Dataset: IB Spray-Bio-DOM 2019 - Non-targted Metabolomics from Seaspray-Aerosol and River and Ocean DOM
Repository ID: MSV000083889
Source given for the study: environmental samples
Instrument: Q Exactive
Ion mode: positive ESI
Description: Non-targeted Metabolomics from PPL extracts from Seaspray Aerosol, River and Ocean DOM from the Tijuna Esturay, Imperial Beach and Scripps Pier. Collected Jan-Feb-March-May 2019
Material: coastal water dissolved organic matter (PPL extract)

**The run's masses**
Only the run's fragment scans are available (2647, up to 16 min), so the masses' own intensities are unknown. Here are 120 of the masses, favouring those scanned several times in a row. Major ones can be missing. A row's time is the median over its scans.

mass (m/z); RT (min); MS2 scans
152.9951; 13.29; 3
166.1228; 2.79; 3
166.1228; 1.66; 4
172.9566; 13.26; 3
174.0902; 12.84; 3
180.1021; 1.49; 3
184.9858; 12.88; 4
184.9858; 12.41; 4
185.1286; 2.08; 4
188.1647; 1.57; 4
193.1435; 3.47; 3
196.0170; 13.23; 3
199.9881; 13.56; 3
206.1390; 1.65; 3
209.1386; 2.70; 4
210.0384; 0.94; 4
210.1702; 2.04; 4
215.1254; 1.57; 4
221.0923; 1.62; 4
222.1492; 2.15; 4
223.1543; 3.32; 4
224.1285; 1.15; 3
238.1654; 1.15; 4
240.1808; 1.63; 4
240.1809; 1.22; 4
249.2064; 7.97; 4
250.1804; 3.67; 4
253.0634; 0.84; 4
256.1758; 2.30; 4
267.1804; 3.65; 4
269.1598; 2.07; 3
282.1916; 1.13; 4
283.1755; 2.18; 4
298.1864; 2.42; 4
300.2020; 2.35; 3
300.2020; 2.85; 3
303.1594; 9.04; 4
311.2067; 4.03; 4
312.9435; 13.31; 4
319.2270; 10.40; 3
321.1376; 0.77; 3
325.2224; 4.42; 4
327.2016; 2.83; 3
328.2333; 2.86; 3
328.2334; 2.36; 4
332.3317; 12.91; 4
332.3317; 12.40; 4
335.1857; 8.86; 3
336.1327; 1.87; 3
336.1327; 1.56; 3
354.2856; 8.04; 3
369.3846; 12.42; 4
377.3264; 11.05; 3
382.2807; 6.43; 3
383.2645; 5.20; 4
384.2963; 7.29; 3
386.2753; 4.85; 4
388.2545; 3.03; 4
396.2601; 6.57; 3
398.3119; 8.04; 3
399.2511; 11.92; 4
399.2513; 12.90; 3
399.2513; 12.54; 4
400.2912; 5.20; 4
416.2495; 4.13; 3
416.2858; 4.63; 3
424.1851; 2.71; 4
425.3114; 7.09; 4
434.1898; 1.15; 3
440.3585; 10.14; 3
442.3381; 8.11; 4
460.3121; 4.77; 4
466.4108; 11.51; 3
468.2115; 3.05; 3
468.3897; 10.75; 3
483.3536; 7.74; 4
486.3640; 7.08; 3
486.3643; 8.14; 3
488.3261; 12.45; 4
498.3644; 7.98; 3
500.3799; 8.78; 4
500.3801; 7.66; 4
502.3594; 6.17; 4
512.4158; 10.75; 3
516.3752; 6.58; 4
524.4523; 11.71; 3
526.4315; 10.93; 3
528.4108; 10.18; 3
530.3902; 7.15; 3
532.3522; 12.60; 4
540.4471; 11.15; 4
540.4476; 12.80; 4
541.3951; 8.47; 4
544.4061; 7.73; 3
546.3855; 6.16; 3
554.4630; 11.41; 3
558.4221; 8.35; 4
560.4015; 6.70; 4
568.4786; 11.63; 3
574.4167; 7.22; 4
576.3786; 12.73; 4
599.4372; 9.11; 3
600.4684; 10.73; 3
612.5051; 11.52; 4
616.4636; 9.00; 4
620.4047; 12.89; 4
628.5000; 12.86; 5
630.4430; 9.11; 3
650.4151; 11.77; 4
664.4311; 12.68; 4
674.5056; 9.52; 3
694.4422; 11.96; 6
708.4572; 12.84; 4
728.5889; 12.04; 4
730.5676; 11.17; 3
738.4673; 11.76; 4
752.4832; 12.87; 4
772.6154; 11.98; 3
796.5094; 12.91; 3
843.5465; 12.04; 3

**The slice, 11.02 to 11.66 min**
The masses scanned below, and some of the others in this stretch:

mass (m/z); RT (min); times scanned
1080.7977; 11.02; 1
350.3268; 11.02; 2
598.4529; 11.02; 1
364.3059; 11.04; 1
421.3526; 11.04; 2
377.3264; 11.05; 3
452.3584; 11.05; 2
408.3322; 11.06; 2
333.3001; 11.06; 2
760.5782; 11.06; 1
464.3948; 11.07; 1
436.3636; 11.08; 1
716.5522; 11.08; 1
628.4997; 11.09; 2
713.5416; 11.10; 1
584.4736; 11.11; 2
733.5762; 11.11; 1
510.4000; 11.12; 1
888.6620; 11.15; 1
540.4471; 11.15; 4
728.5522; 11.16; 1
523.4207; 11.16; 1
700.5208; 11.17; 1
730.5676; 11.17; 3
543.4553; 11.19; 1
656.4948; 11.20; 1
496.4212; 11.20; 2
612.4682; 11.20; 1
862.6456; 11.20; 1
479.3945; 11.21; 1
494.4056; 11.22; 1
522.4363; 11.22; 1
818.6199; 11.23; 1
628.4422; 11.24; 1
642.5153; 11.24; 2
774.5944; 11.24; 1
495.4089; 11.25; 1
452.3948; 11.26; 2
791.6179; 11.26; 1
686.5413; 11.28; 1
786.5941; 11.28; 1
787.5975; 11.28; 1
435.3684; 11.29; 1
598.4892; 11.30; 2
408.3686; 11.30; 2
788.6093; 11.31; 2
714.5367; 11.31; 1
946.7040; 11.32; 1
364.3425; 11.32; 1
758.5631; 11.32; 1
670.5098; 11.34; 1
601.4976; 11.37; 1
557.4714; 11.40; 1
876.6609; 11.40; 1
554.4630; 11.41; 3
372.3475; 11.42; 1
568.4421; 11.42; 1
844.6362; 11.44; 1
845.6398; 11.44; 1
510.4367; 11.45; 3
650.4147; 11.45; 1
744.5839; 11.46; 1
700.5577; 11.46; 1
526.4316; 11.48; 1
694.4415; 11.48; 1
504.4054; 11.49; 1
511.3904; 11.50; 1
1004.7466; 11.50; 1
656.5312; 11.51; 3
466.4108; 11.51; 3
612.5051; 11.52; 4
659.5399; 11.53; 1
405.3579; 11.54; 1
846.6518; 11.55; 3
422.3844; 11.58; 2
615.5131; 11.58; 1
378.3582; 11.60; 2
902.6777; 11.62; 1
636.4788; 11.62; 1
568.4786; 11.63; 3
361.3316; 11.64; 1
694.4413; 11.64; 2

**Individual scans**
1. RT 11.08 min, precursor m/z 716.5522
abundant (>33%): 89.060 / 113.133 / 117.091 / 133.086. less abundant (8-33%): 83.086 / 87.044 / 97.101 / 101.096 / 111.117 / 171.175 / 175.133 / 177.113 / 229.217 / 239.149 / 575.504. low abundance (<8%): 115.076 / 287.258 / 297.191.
C36H78NO12+; most likely C36H74O12 as [M+NH4]+. No structure assigned. Likely class: Organooxygen compounds.
Peak assignments: 83.086 = C6H11+; 87.044 = C4H7O2+; 89.060 = C4H9O2+; 97.101 = C7H13+; 101.096 = C6H13O+; 111.117 = C8H15+; 113.133 = C8H17+; 115.076 = C6H11O2+; 117.091 = C6H13O2+; 171.175 = C11H23O+; 175.133 = C9H19O3+; 177.113 = C8H17O4+; 229.217 = C14H29O2+; 239.149 = C10H23O6+; 287.258 = C17H35O3+; 297.191 = C13H29O7+
Ranked candidates for C36H74O12 [M+NH4]+: CCCCCCCCOCC(C)OCC(C)OCC(C)OCC(C)OCC(C)OCC(C)OCCOCCOCCOCCOCCO (in silico), p=0.19; other, p=0.81

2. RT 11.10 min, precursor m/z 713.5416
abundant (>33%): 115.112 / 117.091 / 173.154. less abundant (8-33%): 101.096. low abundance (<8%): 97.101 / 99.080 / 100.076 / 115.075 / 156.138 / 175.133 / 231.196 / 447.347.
Ion formula probably C37H77O12+. This ion alone may not settle the call.
Peak assignments: 97.101 = C7H13+; 101.096 = C6H13O+; 115.075 = C6H11O2+; 115.112 = C7H15O+; 117.091 = C6H13O2+; 173.154 = C10H21O2+; 175.133 = C9H19O3+; 231.196 = C13H27O3+

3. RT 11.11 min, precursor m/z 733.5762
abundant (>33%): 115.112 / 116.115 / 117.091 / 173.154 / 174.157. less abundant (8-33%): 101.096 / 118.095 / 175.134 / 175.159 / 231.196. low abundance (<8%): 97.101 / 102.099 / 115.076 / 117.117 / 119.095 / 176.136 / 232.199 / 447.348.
Fragments with one fitting formula: 173.154 C10H21O2+, 117.091 C6H13O2+, 115.112 C7H15O+, 115.076 C6H11O2+, 101.096 C6H13O+, 97.101 C7H13+.

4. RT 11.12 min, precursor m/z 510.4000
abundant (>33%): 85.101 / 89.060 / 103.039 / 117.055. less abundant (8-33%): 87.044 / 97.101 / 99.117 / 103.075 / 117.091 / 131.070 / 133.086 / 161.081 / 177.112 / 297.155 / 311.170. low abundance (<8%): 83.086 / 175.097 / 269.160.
C26H56NO8+; most likely C26H52O8 as [M+NH4]+. No structure assigned.
Peak assignments: 83.086 = C6H11+; 85.101 = C6H13+; 87.044 = C4H7O2+; 89.060 = C4H9O2+; 97.101 = C7H13+; 99.117 = C7H15+; 103.039 = C4H7O3+; 103.075 = C5H11O2+; 117.055 = C5H9O3+; 117.091 = C6H13O2+; 131.070 = C6H11O3+; 161.081 = C7H13O4+; 175.097 = C8H15O4+; 177.112 = C8H17O4+; 269.160 = C11H25O7+; 297.155 = C12H25O8+; 311.170 = C13H27O8+
Ranked candidates for C26H52O8 [M+NH4]+: CCCCCCCCCCCCCOCCOCCOCCOCCOCCOCC(=O)OC, p=0.52; other, p=0.48

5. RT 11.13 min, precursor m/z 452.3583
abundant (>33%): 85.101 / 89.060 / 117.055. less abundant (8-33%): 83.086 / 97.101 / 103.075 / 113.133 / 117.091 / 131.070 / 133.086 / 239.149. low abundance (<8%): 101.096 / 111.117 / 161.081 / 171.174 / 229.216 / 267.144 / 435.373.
C23H50NO7+; most likely C23H46O7 as [M+NH4]+. No structure assigned. Likely class: Carboxylic acids and derivatives.
Peak assignments: 83.086 = C6H11+; 85.101 = C6H13+; 89.060 = C4H9O2+; 97.101 = C7H13+; 101.096 = C6H13O+; 103.075 = C5H11O2+; 111.117 = C8H15+; 113.133 = C8H17+; 117.055 = C5H9O3+; 117.091 = C6H13O2+; 131.070 = C6H11O3+; 161.081 = C7H13O4+; 171.174 = C11H23O+; 229.216 = C14H29O2+; 239.149 = C10H23O6+; 267.144 = C11H23O7+
Ranked candidates for C23H46O7 [M+NH4]+: CCCCCCCCCCCCOCCOCCOCCOCCOCC(=O)OC, p=0.09; CCCCCCCCCCOCCOCCOCCOCCOCCC(=O)OCC, p=0.06; CCCCCCCCCCCCOCCOCCOCCOCCOCCC(=O)O, p=0.04; other, p=0.81

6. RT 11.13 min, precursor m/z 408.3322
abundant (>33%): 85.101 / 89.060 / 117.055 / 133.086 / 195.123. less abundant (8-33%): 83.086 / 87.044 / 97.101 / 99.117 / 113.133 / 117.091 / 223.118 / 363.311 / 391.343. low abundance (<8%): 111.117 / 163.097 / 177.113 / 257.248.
[M+NH4]+ of C21H42O6; a weak lead is 2-[2-[2-(2-dodecoxyethoxy)ethoxy]ethoxy]ethyl formate, CCCCCCCCCCCCOCCOCCOCCOCCOC=O or something close to it.
Peak assignments: 83.086 = C6H11+; 85.101 = C6H13+; 87.044 = C4H7O2+; 97.101 = C7H13+; 99.117 = C7H15+; 111.117 = C8H15+; 113.133 = C8H17+; 117.055 = C5H9O3+; 117.091 = C6H13O2+; 163.097 = C7H15O4+; 195.123 = C8H19O5+; 223.118 = C9H19O6+; 257.248 = C16H33O2+; 363.311 = C20H43O5+ (loss of CH3NO)
Ranked candidates for C21H42O6 [M+NH4]+: 2-[2-[2-(2-dodecoxyethoxy)ethoxy]ethoxy]ethyl formate, CCCCCCCCCCCCOCCOCCOCCOCCOC=O, p=0.26; methyl 2-[2-[2-(2-dodecoxyethoxy)ethoxy]ethoxy]acetate, CCCCCCCCCCCCOCCOCCOCCOCC(=O)OC, p=0.05; other, p=0.69

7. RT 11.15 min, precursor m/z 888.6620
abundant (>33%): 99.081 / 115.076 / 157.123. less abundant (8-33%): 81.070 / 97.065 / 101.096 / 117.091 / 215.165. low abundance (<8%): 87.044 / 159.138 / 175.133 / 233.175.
Fragments with one fitting formula: 157.123 C9H17O2+, 117.091 C6H13O2+, 115.076 C6H11O2+, 101.096 C6H13O+, 99.081 C6H11O+, 97.065 C6H9O+, 81.070 C6H9+.

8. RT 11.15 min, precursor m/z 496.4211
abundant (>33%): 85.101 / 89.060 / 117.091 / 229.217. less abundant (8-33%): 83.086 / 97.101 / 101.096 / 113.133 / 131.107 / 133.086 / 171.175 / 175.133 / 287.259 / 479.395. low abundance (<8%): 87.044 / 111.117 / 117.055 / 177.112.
C26H58NO7+; most likely C26H54O7 as [M+NH4]+. No structure assigned. Likely class: Organooxygen compounds. A better scan would help confirm this.
Peak assignments: 83.086 = C6H11+; 85.101 = C6H13+; 87.044 = C4H7O2+; 97.101 = C7H13+; 101.096 = C6H13O+; 111.117 = C8H15+; 113.133 = C8H17+; 117.055 = C5H9O3+; 117.091 = C6H13O2+; 131.107 = C7H15O2+; 171.175 = C11H23O+; 175.133 = C9H19O3+; 229.217 = C14H29O2+; 479.395 = C26H55O7+ (loss of NH3)
Ranked candidates for C26H54O7 [M+NH4]+: CCCCCCCCOCC(C)OCC(C)OCC(C)OCC(C)OCC(C)OCC(C)O (in silico), p=0.11; CCCCCCCCOC(C)COC(C)COC(C)COC(C)COC(C)COC(C)CO, p=0.05; other, p=0.84

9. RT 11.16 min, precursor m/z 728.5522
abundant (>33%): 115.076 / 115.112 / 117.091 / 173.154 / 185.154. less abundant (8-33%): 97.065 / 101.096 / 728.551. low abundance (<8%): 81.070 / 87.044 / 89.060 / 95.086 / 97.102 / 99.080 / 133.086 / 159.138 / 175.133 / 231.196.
Ion formula probably C37H78NO12+. This ion alone may not settle the call.
Peak assignments: 87.044 = C4H7O2+; 89.060 = C4H9O2+; 97.065 = C6H9O+; 97.102 = C7H13+; 99.080 = C6H11O+; 101.096 = C6H13O+; 115.076 = C6H11O2+; 115.112 = C7H15O+; 117.091 = C6H13O2+; 159.138 = C9H19O2+; 173.154 = C10H21O2+; 175.133 = C9H19O3+; 185.154 = C11H21O2+; 231.196 = C13H27O3+; 728.551 = C37H78NO12+ precursor

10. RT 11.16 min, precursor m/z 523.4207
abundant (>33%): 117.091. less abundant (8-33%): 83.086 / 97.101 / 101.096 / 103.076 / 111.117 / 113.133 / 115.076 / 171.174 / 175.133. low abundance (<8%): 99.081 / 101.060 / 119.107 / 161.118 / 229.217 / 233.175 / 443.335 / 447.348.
Ion formula probably C28H59O8+. This ion alone may not settle the call.
Peak assignments: 83.086 = C6H11+; 97.101 = C7H13+; 99.081 = C6H11O+; 101.096 = C6H13O+; 103.076 = C5H11O2+; 111.117 = C8H15+; 113.133 = C8H17+; 115.076 = C6H11O2+; 117.091 = C6H13O2+; 119.107 = C6H15O2+; 171.174 = C11H23O+; 175.133 = C9H19O3+; 229.217 = C14H29O2+

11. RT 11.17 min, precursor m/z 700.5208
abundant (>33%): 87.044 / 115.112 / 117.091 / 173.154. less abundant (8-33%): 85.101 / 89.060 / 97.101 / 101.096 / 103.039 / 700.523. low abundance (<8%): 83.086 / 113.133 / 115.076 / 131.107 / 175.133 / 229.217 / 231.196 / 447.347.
C35H74NO12+; most likely C35H70O12 as [M+NH4]+. No structure assigned. A better scan would help confirm this.
Peak assignments: 83.086 = C6H11+; 85.101 = C6H13+; 87.044 = C4H7O2+; 89.060 = C4H9O2+; 97.101 = C7H13+; 101.096 = C6H13O+; 103.039 = C4H7O3+; 113.133 = C8H17+; 115.076 = C6H11O2+; 115.112 = C7H15O+; 117.091 = C6H13O2+; 131.107 = C7H15O2+; 173.154 = C10H21O2+; 175.133 = C9H19O3+; 229.217 = C14H29O2+; 231.196 = C13H27O3+; 700.523 = C35H74NO12+ precursor

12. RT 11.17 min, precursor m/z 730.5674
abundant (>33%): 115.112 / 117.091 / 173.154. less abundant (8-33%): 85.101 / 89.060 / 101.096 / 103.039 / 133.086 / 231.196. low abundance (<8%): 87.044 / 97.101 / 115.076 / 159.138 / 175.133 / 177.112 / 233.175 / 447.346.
C37H80NO12+; most likely C37H76O12 as [M+NH4]+. No structure assigned. A better scan would help confirm this.
Peak assignments: 85.101 = C6H13+; 87.044 = C4H7O2+; 89.060 = C4H9O2+; 97.101 = C7H13+; 101.096 = C6H13O+; 103.039 = C4H7O3+; 115.076 = C6H11O2+; 115.112 = C7H15O+; 117.091 = C6H13O2+; 173.154 = C10H21O2+; 175.133 = C9H19O3+; 177.112 = C8H17O4+; 231.196 = C13H27O3+

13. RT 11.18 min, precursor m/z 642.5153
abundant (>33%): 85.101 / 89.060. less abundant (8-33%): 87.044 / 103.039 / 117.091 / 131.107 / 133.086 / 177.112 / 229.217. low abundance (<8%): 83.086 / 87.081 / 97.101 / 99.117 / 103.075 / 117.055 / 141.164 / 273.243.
C33H72NO10+; most likely C33H68O10 as [M+NH4]+. No structure assigned.
Peak assignments: 83.086 = C6H11+; 85.101 = C6H13+; 87.044 = C4H7O2+; 89.060 = C4H9O2+; 99.117 = C7H15+; 103.039 = C4H7O3+; 103.075 = C5H11O2+; 117.055 = C5H9O3+; 117.091 = C6H13O2+; 131.107 = C7H15O2+; 177.112 = C8H17O4+; 229.217 = C14H29O2+; 273.243 = C16H33O3+
Ranked candidates for C33H68O10 [M+NH4]+: CCCCCCCCCCOCCOCCOCCOCCOCCOCCOCCOCCOCCOCCCCC, p=0.10; CCCCCCCCCCOCCOCCOCCOCCOCCOCCOCCOCCOCCOCC(C)CC, p=0.06; other, p=0.84

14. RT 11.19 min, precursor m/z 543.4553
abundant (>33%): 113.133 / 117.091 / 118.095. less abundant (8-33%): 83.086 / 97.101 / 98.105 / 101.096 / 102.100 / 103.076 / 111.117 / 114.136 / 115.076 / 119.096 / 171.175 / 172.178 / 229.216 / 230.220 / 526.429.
Neutral losses: NH3 to 526.429. Fragments with one fitting formula: 171.175 C11H23O+, 117.091 C6H13O2+, 115.076 C6H11O2+, 113.133 C8H17+, 111.117 C8H15+, 103.076 C5H11O2+, 101.096 C6H13O+, 97.101 C7H13+, 83.086 C6H11+.

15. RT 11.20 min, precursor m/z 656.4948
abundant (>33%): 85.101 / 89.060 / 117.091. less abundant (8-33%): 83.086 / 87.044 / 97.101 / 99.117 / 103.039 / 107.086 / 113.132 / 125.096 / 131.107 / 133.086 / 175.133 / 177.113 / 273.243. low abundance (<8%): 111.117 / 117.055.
C33H70NO11+; most likely C33H66O11 as [M+NH4]+. No structure assigned. A better scan would help confirm this.
Peak assignments: 83.086 = C6H11+; 85.101 = C6H13+; 87.044 = C4H7O2+; 89.060 = C4H9O2+; 97.101 = C7H13+; 99.117 = C7H15+; 103.039 = C4H7O3+; 107.086 = C8H11+; 111.117 = C8H15+; 113.132 = C8H17+; 117.055 = C5H9O3+; 117.091 = C6H13O2+; 125.096 = C8H13O+; 131.107 = C7H15O2+; 175.133 = C9H19O3+; 177.113 = C8H17O4+; 273.243 = C16H33O3+

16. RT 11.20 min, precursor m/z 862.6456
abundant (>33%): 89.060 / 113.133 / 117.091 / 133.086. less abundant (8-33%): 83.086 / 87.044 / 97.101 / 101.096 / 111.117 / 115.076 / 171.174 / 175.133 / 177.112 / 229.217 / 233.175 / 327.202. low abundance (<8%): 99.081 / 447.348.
Fragments with one fitting formula: 171.174 C11H23O+, 117.091 C6H13O2+, 115.076 C6H11O2+, 113.133 C8H17+, 111.117 C8H15+, 101.096 C6H13O+, 99.081 C6H11O+, 97.101 C7H13+, 89.060 C4H9O2+, 87.044 C4H7O2+, 83.086 C6H11+. Possible markers: 89.060 (polyethylene glycol unit).

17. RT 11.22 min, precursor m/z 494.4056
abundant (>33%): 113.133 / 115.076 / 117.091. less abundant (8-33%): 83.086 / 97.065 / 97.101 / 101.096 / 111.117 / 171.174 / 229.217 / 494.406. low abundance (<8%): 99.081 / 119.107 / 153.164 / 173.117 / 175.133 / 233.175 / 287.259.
C26H56NO7+; most likely C26H52O7 as [M+NH4]+. No structure assigned.
Peak assignments: 83.086 = C6H11+; 97.065 = C6H9O+; 97.101 = C7H13+; 99.081 = C6H11O+; 101.096 = C6H13O+; 111.117 = C8H15+; 113.133 = C8H17+; 115.076 = C6H11O2+; 117.091 = C6H13O2+; 119.107 = C6H15O2+; 153.164 = C11H21+; 171.174 = C11H23O+; 173.117 = C9H17O3+; 175.133 = C9H19O3+; 229.217 = C14H29O2+; 233.175 = C12H25O4+; 287.259 = C17H35O3+; 494.406 = C26H56NO7+ precursor

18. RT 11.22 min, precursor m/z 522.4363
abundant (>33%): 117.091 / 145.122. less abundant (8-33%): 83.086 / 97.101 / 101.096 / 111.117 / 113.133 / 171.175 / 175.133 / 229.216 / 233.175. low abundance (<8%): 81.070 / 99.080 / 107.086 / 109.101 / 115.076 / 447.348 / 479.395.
Ion formula probably C28H60NO7+. This ion alone may not settle the call.
Peak assignments: 83.086 = C6H11+; 97.101 = C7H13+; 99.080 = C6H11O+; 101.096 = C6H13O+; 109.101 = C8H13+; 111.117 = C8H15+; 113.133 = C8H17+; 115.076 = C6H11O2+; 117.091 = C6H13O2+; 145.122 = C8H17O2+; 171.175 = C11H23O+; 175.133 = C9H19O3+; 229.216 = C14H29O2+; 233.175 = C12H25O4+; 479.395 = C26H55O7+ (loss of C2H5N)

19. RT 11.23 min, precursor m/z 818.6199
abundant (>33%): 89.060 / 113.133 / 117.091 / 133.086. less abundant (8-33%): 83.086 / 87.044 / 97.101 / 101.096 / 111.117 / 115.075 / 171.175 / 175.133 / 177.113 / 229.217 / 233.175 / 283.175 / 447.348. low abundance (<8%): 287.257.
C41H88NO14+; most likely C41H84O14 as [M+NH4]+. No structure assigned.
Peak assignments: 83.086 = C6H11+; 87.044 = C4H7O2+; 89.060 = C4H9O2+; 97.101 = C7H13+; 101.096 = C6H13O+; 111.117 = C8H15+; 113.133 = C8H17+; 115.075 = C6H11O2+; 117.091 = C6H13O2+; 171.175 = C11H23O+; 175.133 = C9H19O3+; 177.113 = C8H17O4+; 229.217 = C14H29O2+; 233.175 = C12H25O4+; 283.175 = C12H27O7+; 287.257 = C17H35O3+; 447.348 = C28H47O4+
Ranked candidates for C41H84O14 [M+NH4]+: CCCCCCCCOCC(C)OCC(C)OCC(C)OCC(C)OCC(C)OCC(C)OCC(C)OCCOCCOCCOCCOCCOCCO (in silico), p=0.21; other, p=0.79

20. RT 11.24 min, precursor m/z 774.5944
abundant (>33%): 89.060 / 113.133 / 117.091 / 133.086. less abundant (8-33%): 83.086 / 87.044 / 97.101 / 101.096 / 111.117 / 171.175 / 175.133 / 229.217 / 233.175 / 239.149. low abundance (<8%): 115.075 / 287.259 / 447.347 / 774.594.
[M+NH4]+ of C39H80O13; a weak lead is CCCCCCCCCCCCCCCOCCOCCOCCOCCOCCOCCOCCOCCOCCOCCOCCOCCO or something close to it. Likely class: Organooxygen compounds.
Peak assignments: 83.086 = C6H11+; 87.044 = C4H7O2+; 89.060 = C4H9O2+; 97.101 = C7H13+; 101.096 = C6H13O+; 111.117 = C8H15+; 113.133 = C8H17+; 115.075 = C6H11O2+; 117.091 = C6H13O2+; 171.175 = C11H23O+; 175.133 = C9H19O3+; 229.217 = C14H29O2+; 233.175 = C12H25O4+; 239.149 = C10H23O6+; 287.259 = C17H35O3+; 774.594 = C39H84NO13+ precursor

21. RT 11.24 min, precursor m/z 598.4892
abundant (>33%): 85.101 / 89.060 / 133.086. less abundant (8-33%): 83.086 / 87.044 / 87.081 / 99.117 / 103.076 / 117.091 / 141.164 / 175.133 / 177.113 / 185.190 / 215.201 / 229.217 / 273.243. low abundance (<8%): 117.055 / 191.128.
[M+NH4]+ of C31H64O9; a weak lead is CCCCCCCCCCCCCCCOCCOCCOCCOCCOCCOCCOCCOCCO or something close to it. Likely class: Organooxygen compounds.
Peak assignments: 83.086 = C6H11+; 85.101 = C6H13+; 87.044 = C4H7O2+; 87.081 = C5H11O+; 99.117 = C7H15+; 103.076 = C5H11O2+; 117.055 = C5H9O3+; 117.091 = C6H13O2+; 141.164 = C10H21+; 175.133 = C9H19O3+; 185.190 = C12H25O+; 191.128 = C9H19O4+; 215.201 = C13H27O2+; 229.217 = C14H29O2+; 273.243 = C16H33O3+

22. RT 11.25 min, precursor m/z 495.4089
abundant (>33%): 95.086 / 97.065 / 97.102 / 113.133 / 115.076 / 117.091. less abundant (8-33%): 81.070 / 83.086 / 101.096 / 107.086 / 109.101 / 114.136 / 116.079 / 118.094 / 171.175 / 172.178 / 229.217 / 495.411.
Fragments with one fitting formula: 171.175 C11H23O+, 117.091 C6H13O2+, 115.076 C6H11O2+, 113.133 C8H17+, 109.101 C8H13+, 107.086 C8H11+, 101.096 C6H13O+, 97.102 C7H13+, 97.065 C6H9O+, 95.086 C7H11+, 83.086 C6H11+, 81.070 C6H9+.

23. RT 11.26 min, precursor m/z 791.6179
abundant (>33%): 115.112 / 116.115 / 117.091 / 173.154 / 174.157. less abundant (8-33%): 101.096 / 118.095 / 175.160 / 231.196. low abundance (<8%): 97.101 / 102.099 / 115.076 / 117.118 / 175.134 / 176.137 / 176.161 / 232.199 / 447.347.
Fragments with one fitting formula: 173.154 C10H21O2+, 117.091 C6H13O2+, 115.112 C7H15O+, 115.076 C6H11O2+, 101.096 C6H13O+, 97.101 C7H13+.

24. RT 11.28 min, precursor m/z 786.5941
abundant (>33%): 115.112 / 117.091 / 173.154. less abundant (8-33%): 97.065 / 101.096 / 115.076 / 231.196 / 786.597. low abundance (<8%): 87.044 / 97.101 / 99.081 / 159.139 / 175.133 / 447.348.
Ion formula probably C40H84NO13+.
Peak assignments: 87.044 = C4H7O2+; 97.065 = C6H9O+; 97.101 = C7H13+; 99.081 = C6H11O+; 101.096 = C6H13O+; 115.076 = C6H11O2+; 115.112 = C7H15O+; 117.091 = C6H13O2+; 173.154 = C10H21O2+; 231.196 = C13H27O3+; 786.597 = C40H84NO13+ precursor

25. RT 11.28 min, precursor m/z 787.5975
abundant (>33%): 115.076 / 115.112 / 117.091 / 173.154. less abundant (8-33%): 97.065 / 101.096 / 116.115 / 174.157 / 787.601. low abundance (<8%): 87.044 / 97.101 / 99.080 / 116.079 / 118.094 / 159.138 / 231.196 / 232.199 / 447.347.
Fragments with one fitting formula: 173.154 C10H21O2+, 117.091 C6H13O2+, 115.112 C7H15O+, 115.076 C6H11O2+, 101.096 C6H13O+, 99.080 C6H11O+, 97.101 C7H13+, 97.065 C6H9O+.

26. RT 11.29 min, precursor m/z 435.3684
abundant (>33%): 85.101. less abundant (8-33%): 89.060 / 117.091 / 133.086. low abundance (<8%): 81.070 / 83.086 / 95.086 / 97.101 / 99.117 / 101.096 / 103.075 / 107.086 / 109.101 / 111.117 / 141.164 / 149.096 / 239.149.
C24H51O6+; most likely C24H50O6 as [M+H]+. No structure assigned. Likely class: Organooxygen compounds.
Peak assignments: 83.086 = C6H11+; 85.101 = C6H13+; 97.101 = C7H13+; 99.117 = C7H15+; 103.075 = C5H11O2+; 117.091 = C6H13O2+; 141.164 = C10H21+; 239.149 = C10H23O6+
Ranked candidates for C24H50O6 [M+H]+: CCCCCCCCCCCCOCC(C)OCC(C)OCCOCCOCCO, p=0.16; CCCCCCCCCCCCCCOCCOCCOCCOCCOCCO, p=0.13; CCCCCCCCCCOCC(C)OCC(C)OCC(C)OCC(C)OCCO (in silico), p=0.05; other, p=0.66

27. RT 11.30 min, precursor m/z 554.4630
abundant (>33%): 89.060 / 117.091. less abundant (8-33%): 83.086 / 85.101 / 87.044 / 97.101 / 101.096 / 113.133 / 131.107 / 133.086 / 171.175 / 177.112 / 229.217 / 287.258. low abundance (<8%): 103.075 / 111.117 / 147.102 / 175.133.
[M+NH4]+ of C29H60O8; a weak lead is CCCCCCCCCCCCCCCOCCOCCOCCOCCOCCOCCOCCO or something close to it. Likely class: Organooxygen compounds.
Peak assignments: 83.086 = C6H11+; 85.101 = C6H13+; 87.044 = C4H7O2+; 97.101 = C7H13+; 101.096 = C6H13O+; 103.075 = C5H11O2+; 111.117 = C8H15+; 113.133 = C8H17+; 117.091 = C6H13O2+; 131.107 = C7H15O2+; 147.102 = C7H15O3+; 171.175 = C11H23O+; 175.133 = C9H19O3+; 229.217 = C14H29O2+; 287.258 = C17H35O3+

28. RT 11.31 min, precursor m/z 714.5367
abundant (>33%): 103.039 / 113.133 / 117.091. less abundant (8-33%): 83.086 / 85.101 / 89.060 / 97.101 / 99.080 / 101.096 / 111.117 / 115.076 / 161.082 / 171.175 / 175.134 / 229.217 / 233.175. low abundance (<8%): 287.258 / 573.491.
[M+NH4]+ of C36H72O12; a weak lead is CCCCCCCCCCCCCCCC(=O)OCCOCCOCCOCCOCCOCCOCCOCCOCCOCCO or something close to it. A better scan would help confirm this.
Peak assignments: 83.086 = C6H11+; 85.101 = C6H13+; 89.060 = C4H9O2+; 97.101 = C7H13+; 99.080 = C6H11O+; 101.096 = C6H13O+; 103.039 = C4H7O3+; 111.117 = C8H15+; 113.133 = C8H17+; 115.076 = C6H11O2+; 117.091 = C6H13O2+; 161.082 = C7H13O4+; 171.175 = C11H23O+; 175.134 = C9H19O3+; 229.217 = C14H29O2+; 233.175 = C12H25O4+; 287.258 = C17H35O3+

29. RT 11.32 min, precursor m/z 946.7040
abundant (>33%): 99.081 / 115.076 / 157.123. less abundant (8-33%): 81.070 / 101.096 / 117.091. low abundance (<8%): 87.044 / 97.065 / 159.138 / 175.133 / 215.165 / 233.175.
Ion formula probably C48H100NO16+.
Peak assignments: 81.070 = C6H9+; 87.044 = C4H7O2+; 97.065 = C6H9O+; 99.081 = C6H11O+; 101.096 = C6H13O+; 115.076 = C6H11O2+; 117.091 = C6H13O2+; 157.123 = C9H17O2+; 175.133 = C9H19O3+; 215.165 = C12H23O3+
Ranked candidates for C48H96O16 [M+NH4]+: C=CCOCC(C)OCC(C)OCC(C)OCC(C)OCC(C)OCC(C)OCC(C)OCC(C)OCC(C)OCC(C)OCC(C)OCC(C)OCC(C)OCC(C)OCC(C)O (in silico), p=0.10; C=CCOC(C)COC(C)COC(C)COC(C)COC(C)COC(C)COC(C)COC(C)COC(C)COC(C)COC(C)COC(C)COC(C)COC(C)COC(C)CO (in silico), p=0.04; other, p=0.86

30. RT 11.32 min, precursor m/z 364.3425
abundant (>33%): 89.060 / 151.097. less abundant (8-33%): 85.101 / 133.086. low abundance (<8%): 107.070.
[M+NH4]+ of C20H42O4; a weak lead is 2-[2-(2-tetradecoxyethoxy)ethoxy]ethanol, CCCCCCCCCCCCCCOCCOCCOCCO or something close to it. Likely class: Organooxygen compounds.
Peak assignments: 85.101 = C6H13+; 107.070 = C4H11O3+; 151.097 = C6H15O4+
Ranked candidates for C20H42O4 [M+NH4]+: 2-[2-(2-tetradecoxyethoxy)ethoxy]ethanol, CCCCCCCCCCCCCCOCCOCCOCCO, p=0.45; other, p=0.55

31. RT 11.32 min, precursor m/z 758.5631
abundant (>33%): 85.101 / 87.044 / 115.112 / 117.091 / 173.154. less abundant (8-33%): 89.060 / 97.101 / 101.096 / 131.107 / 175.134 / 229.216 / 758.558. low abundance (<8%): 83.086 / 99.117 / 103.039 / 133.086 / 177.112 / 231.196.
C38H80NO13+; most likely C38H76O13 as [M+NH4]+. No structure assigned. A better scan would help confirm this.
Peak assignments: 83.086 = C6H11+; 85.101 = C6H13+; 87.044 = C4H7O2+; 89.060 = C4H9O2+; 97.101 = C7H13+; 99.117 = C7H15+; 101.096 = C6H13O+; 103.039 = C4H7O3+; 115.112 = C7H15O+; 117.091 = C6H13O2+; 131.107 = C7H15O2+; 173.154 = C10H21O2+; 175.134 = C9H19O3+; 177.112 = C8H17O4+; 229.216 = C14H29O2+; 231.196 = C13H27O3+; 758.558 = C38H80NO13+ precursor
Ranked candidates for C38H76O13 [M+NH4]+: CCCCCCCCCCCCCCCC(=O)OCCOCCOCCOCCOCCOCCOCCOCCOCCOCCOCCO, p=0.30; other, p=0.70

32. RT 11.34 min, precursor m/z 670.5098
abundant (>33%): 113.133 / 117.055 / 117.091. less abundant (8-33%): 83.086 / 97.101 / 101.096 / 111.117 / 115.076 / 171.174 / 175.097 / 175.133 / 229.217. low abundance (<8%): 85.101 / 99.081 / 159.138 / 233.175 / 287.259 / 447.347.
C34H72NO11+; most likely C34H68O11 as [M+NH4]+. No structure assigned.
Peak assignments: 83.086 = C6H11+; 85.101 = C6H13+; 97.101 = C7H13+; 99.081 = C6H11O+; 101.096 = C6H13O+; 111.117 = C8H15+; 113.133 = C8H17+; 115.076 = C6H11O2+; 117.055 = C5H9O3+; 117.091 = C6H13O2+; 159.138 = C9H19O2+; 171.174 = C11H23O+; 175.097 = C8H15O4+; 175.133 = C9H19O3+; 229.217 = C14H29O2+; 233.175 = C12H25O4+; 287.259 = C17H35O3+

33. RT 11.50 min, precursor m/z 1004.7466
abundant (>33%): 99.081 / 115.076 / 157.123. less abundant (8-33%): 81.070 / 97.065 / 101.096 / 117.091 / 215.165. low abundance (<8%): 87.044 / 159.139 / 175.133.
Fragments with one fitting formula: 157.123 C9H17O2+, 117.091 C6H13O2+, 115.076 C6H11O2+, 101.096 C6H13O+, 99.081 C6H11O+, 97.065 C6H9O+, 81.070 C6H9+.

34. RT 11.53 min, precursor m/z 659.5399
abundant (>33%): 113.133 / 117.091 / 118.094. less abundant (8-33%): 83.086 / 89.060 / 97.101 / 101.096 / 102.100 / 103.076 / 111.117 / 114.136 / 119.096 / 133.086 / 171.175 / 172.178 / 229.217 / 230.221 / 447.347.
Fragments with one fitting formula: 171.175 C11H23O+, 117.091 C6H13O2+, 113.133 C8H17+, 111.117 C8H15+, 103.076 C5H11O2+, 101.096 C6H13O+, 97.101 C7H13+, 89.060 C4H9O2+, 83.086 C6H11+. Possible markers: 89.060 (polyethylene glycol unit).

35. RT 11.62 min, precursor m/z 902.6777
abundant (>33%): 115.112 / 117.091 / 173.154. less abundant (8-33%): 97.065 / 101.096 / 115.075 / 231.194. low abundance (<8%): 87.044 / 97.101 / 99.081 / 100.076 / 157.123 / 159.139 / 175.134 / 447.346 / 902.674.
Fragments with one fitting formula: 173.154 C10H21O2+, 117.091 C6H13O2+, 115.112 C7H15O+, 115.075 C6H11O2+, 101.096 C6H13O+, 97.065 C6H9O+.

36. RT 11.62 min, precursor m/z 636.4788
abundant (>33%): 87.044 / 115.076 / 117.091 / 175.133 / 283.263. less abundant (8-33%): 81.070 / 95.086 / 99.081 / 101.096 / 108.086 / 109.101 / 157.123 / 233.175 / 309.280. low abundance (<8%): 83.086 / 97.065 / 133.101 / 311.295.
Fragments with one fitting formula: 157.123 C9H17O2+, 117.091 C6H13O2+, 115.076 C6H11O2+, 109.101 C8H13+, 101.096 C6H13O+, 99.081 C6H11O+, 97.065 C6H9O+, 95.086 C7H11+, 87.044 C4H7O2+, 83.086 C6H11+, 81.070 C6H9+.

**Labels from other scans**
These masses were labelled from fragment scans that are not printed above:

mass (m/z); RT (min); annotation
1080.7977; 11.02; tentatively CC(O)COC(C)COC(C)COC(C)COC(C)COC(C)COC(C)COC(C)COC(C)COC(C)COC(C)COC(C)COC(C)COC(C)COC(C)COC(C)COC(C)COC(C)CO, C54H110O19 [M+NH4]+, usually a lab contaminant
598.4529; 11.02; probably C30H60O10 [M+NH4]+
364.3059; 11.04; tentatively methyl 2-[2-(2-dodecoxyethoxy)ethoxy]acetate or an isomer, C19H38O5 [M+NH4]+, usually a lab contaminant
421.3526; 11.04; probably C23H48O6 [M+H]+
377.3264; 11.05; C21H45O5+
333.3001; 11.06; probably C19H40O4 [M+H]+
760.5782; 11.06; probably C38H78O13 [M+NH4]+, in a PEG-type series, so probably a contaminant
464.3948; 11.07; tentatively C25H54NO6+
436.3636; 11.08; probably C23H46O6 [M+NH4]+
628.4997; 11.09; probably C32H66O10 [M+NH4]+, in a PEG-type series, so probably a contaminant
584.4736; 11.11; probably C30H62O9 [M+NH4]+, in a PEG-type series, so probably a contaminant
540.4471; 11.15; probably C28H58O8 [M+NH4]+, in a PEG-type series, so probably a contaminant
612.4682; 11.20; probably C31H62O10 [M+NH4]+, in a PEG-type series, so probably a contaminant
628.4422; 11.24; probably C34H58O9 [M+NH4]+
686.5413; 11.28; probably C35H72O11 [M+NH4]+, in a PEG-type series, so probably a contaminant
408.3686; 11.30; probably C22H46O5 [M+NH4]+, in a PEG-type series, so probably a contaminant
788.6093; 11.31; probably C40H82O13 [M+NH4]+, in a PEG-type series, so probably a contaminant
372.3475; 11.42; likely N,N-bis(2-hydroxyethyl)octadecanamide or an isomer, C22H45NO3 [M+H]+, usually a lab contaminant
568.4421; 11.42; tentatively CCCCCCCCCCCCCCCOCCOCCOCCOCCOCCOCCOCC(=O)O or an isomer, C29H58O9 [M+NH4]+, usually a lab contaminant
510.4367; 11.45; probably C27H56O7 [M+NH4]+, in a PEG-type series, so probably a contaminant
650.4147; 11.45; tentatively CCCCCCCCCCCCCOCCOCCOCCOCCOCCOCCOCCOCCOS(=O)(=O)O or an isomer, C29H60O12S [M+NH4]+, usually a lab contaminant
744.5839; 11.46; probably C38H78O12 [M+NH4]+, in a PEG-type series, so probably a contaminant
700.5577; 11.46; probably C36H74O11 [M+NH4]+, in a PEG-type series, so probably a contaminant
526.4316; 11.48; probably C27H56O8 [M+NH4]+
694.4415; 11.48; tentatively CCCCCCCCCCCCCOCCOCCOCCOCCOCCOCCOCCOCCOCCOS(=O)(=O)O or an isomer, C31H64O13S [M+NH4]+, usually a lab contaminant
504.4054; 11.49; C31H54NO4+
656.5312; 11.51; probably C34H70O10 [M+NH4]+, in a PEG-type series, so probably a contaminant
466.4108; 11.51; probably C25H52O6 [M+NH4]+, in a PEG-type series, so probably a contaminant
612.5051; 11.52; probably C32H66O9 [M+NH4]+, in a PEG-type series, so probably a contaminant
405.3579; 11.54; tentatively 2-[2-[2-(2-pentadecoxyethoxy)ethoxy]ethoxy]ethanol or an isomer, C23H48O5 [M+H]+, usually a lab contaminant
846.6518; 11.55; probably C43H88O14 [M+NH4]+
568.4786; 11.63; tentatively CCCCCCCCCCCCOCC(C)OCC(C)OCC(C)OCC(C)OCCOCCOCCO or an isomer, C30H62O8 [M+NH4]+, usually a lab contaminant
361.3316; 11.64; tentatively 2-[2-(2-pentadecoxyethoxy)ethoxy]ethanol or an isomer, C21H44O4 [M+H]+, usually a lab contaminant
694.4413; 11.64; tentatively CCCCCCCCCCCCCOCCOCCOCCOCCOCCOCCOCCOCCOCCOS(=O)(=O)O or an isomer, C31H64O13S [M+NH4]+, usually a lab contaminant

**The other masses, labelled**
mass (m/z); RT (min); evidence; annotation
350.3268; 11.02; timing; probably [M+NH4]+ of the molecule that gives 333.3001 (C19H40O4)
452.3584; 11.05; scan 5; probably C23H46O7 [M+NH4]+, in a PEG-type series, so probably a contaminant
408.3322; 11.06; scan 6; tentatively 2-[2-[2-(2-dodecoxyethoxy)ethoxy]ethoxy]ethyl formate or an isomer, C21H42O6 [M+NH4]+, usually a lab contaminant
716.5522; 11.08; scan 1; probably C36H74O12 [M+NH4]+, in a PEG-type series, so probably a contaminant
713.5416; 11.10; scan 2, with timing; probably [M+H]+ of the molecule that gives 730.5676 (C37H76O12), in a PEG-type series, so probably a contaminant
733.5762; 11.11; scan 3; unknown
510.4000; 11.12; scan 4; probably C26H52O8 [M+NH4]+
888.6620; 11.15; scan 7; unknown
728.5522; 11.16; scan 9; tentatively C37H78NO12+
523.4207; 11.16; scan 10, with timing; probably [M+H]+ of the molecule that gives 540.4471 (C28H58O8), in a PEG-type series, so probably a contaminant
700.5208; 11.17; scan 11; probably C35H70O12 [M+NH4]+, in a PEG-type series, so probably a contaminant
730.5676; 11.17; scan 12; probably C37H76O12 [M+NH4]+, in a PEG-type series, so probably a contaminant
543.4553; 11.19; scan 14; unknown
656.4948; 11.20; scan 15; probably C33H66O11 [M+NH4]+, in a PEG-type series, so probably a contaminant
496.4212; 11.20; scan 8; probably C26H54O7 [M+NH4]+, in a PEG-type series, so probably a contaminant
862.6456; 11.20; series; probably an ethoxylated polymer, in a series with steps of C2H4O
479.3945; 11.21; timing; probably [M+H]+ of the molecule that gives 496.4212 (C26H54O7), in a PEG-type series, so probably a contaminant
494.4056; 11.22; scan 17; probably C26H52O7 [M+NH4]+
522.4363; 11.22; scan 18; tentatively C28H60NO7+
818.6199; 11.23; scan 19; probably C41H84O14 [M+NH4]+, in a PEG-type series, so probably a contaminant
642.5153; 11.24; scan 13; probably C33H68O10 [M+NH4]+, in a PEG-type series, so probably a contaminant
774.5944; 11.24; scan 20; tentatively CCCCCCCCCCCCCCCOCCOCCOCCOCCOCCOCCOCCOCCOCCOCCOCCOCCO or an isomer, C39H80O13 [M+NH4]+, usually a lab contaminant
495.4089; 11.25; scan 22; unknown
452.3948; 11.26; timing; probably [M+NH4]+ of the molecule that gives 435.3684 (C24H50O6)
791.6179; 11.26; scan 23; unknown
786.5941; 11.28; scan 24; tentatively C40H84NO13+
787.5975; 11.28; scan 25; unknown
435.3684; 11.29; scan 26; probably C24H50O6 [M+H]+
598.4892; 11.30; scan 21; tentatively CCCCCCCCCCCCCCCOCCOCCOCCOCCOCCOCCOCCOCCO or an isomer, C31H64O9 [M+NH4]+, usually a lab contaminant
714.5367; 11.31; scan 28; tentatively CCCCCCCCCCCCCCCC(=O)OCCOCCOCCOCCOCCOCCOCCOCCOCCOCCO or an isomer, C36H72O12 [M+NH4]+, usually a lab contaminant
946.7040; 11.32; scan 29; tentatively C48H100NO16+
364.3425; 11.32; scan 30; tentatively 2-[2-(2-tetradecoxyethoxy)ethoxy]ethanol or an isomer, C20H42O4 [M+NH4]+, usually a lab contaminant
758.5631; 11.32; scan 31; probably C38H76O13 [M+NH4]+
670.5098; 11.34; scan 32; probably C34H68O11 [M+NH4]+
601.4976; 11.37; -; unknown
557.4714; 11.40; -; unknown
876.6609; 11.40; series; probably an ethoxylated polymer, in a series with steps of C2H4O
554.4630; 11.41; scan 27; tentatively CCCCCCCCCCCCCCCOCCOCCOCCOCCOCCOCCOCCO or an isomer, C29H60O8 [M+NH4]+, usually a lab contaminant
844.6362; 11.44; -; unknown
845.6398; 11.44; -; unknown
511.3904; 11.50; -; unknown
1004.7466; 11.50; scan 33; unknown
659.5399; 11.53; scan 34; unknown
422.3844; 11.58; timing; probably [M+NH4]+ of the molecule that gives 405.3579 (C23H48O5), usually a lab contaminant
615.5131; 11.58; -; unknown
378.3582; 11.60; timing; probably [M+NH4]+ of the molecule that gives 361.3316 (tentatively 2-[2-(2-pentadecoxyethoxy)ethoxy]ethanol or an isomer), usually a lab contaminant
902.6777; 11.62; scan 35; unknown
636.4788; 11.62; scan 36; unknown

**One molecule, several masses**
- At 11.06 min, 2 masses probably come from one molecule, C19H40O4: 333.3001 [M+H]+ and 350.3268 [M+NH4]+.
- At 11.15 min, 2 masses probably come from one molecule, C28H58O8, in a PEG-type series, so probably a contaminant: 540.4471 [M+NH4]+ and 523.4207 [M+H]+.
- At 11.17 min, 2 masses probably come from one molecule, C37H76O12, in a PEG-type series, so probably a contaminant: 730.5676 [M+NH4]+ and 713.5416 [M+H]+.
- At 11.20 min, 2 masses probably come from one molecule, C26H54O7, in a PEG-type series, so probably a contaminant: 496.4212 [M+NH4]+ and 479.3945 [M+H]+.
- At 11.29 min, 2 masses probably come from one molecule, C24H50O6: 435.3684 [M+H]+ and 452.3948 [M+NH4]+.
- At 11.54 min, 2 masses probably come from one molecule, tentatively 2-[2-[2-(2-pentadecoxyethoxy)ethoxy]ethoxy]ethanol or an isomer (C23H48O5), usually a lab contaminant: 405.3579 [M+H]+ and 422.3844 [M+NH4]+.
- At 11.64 min, 2 masses probably come from one molecule, tentatively 2-[2-(2-pentadecoxyethoxy)ethoxy]ethanol or an isomer (C21H44O4), usually a lab contaminant: 361.3316 [M+H]+ and 378.3582 [M+NH4]+.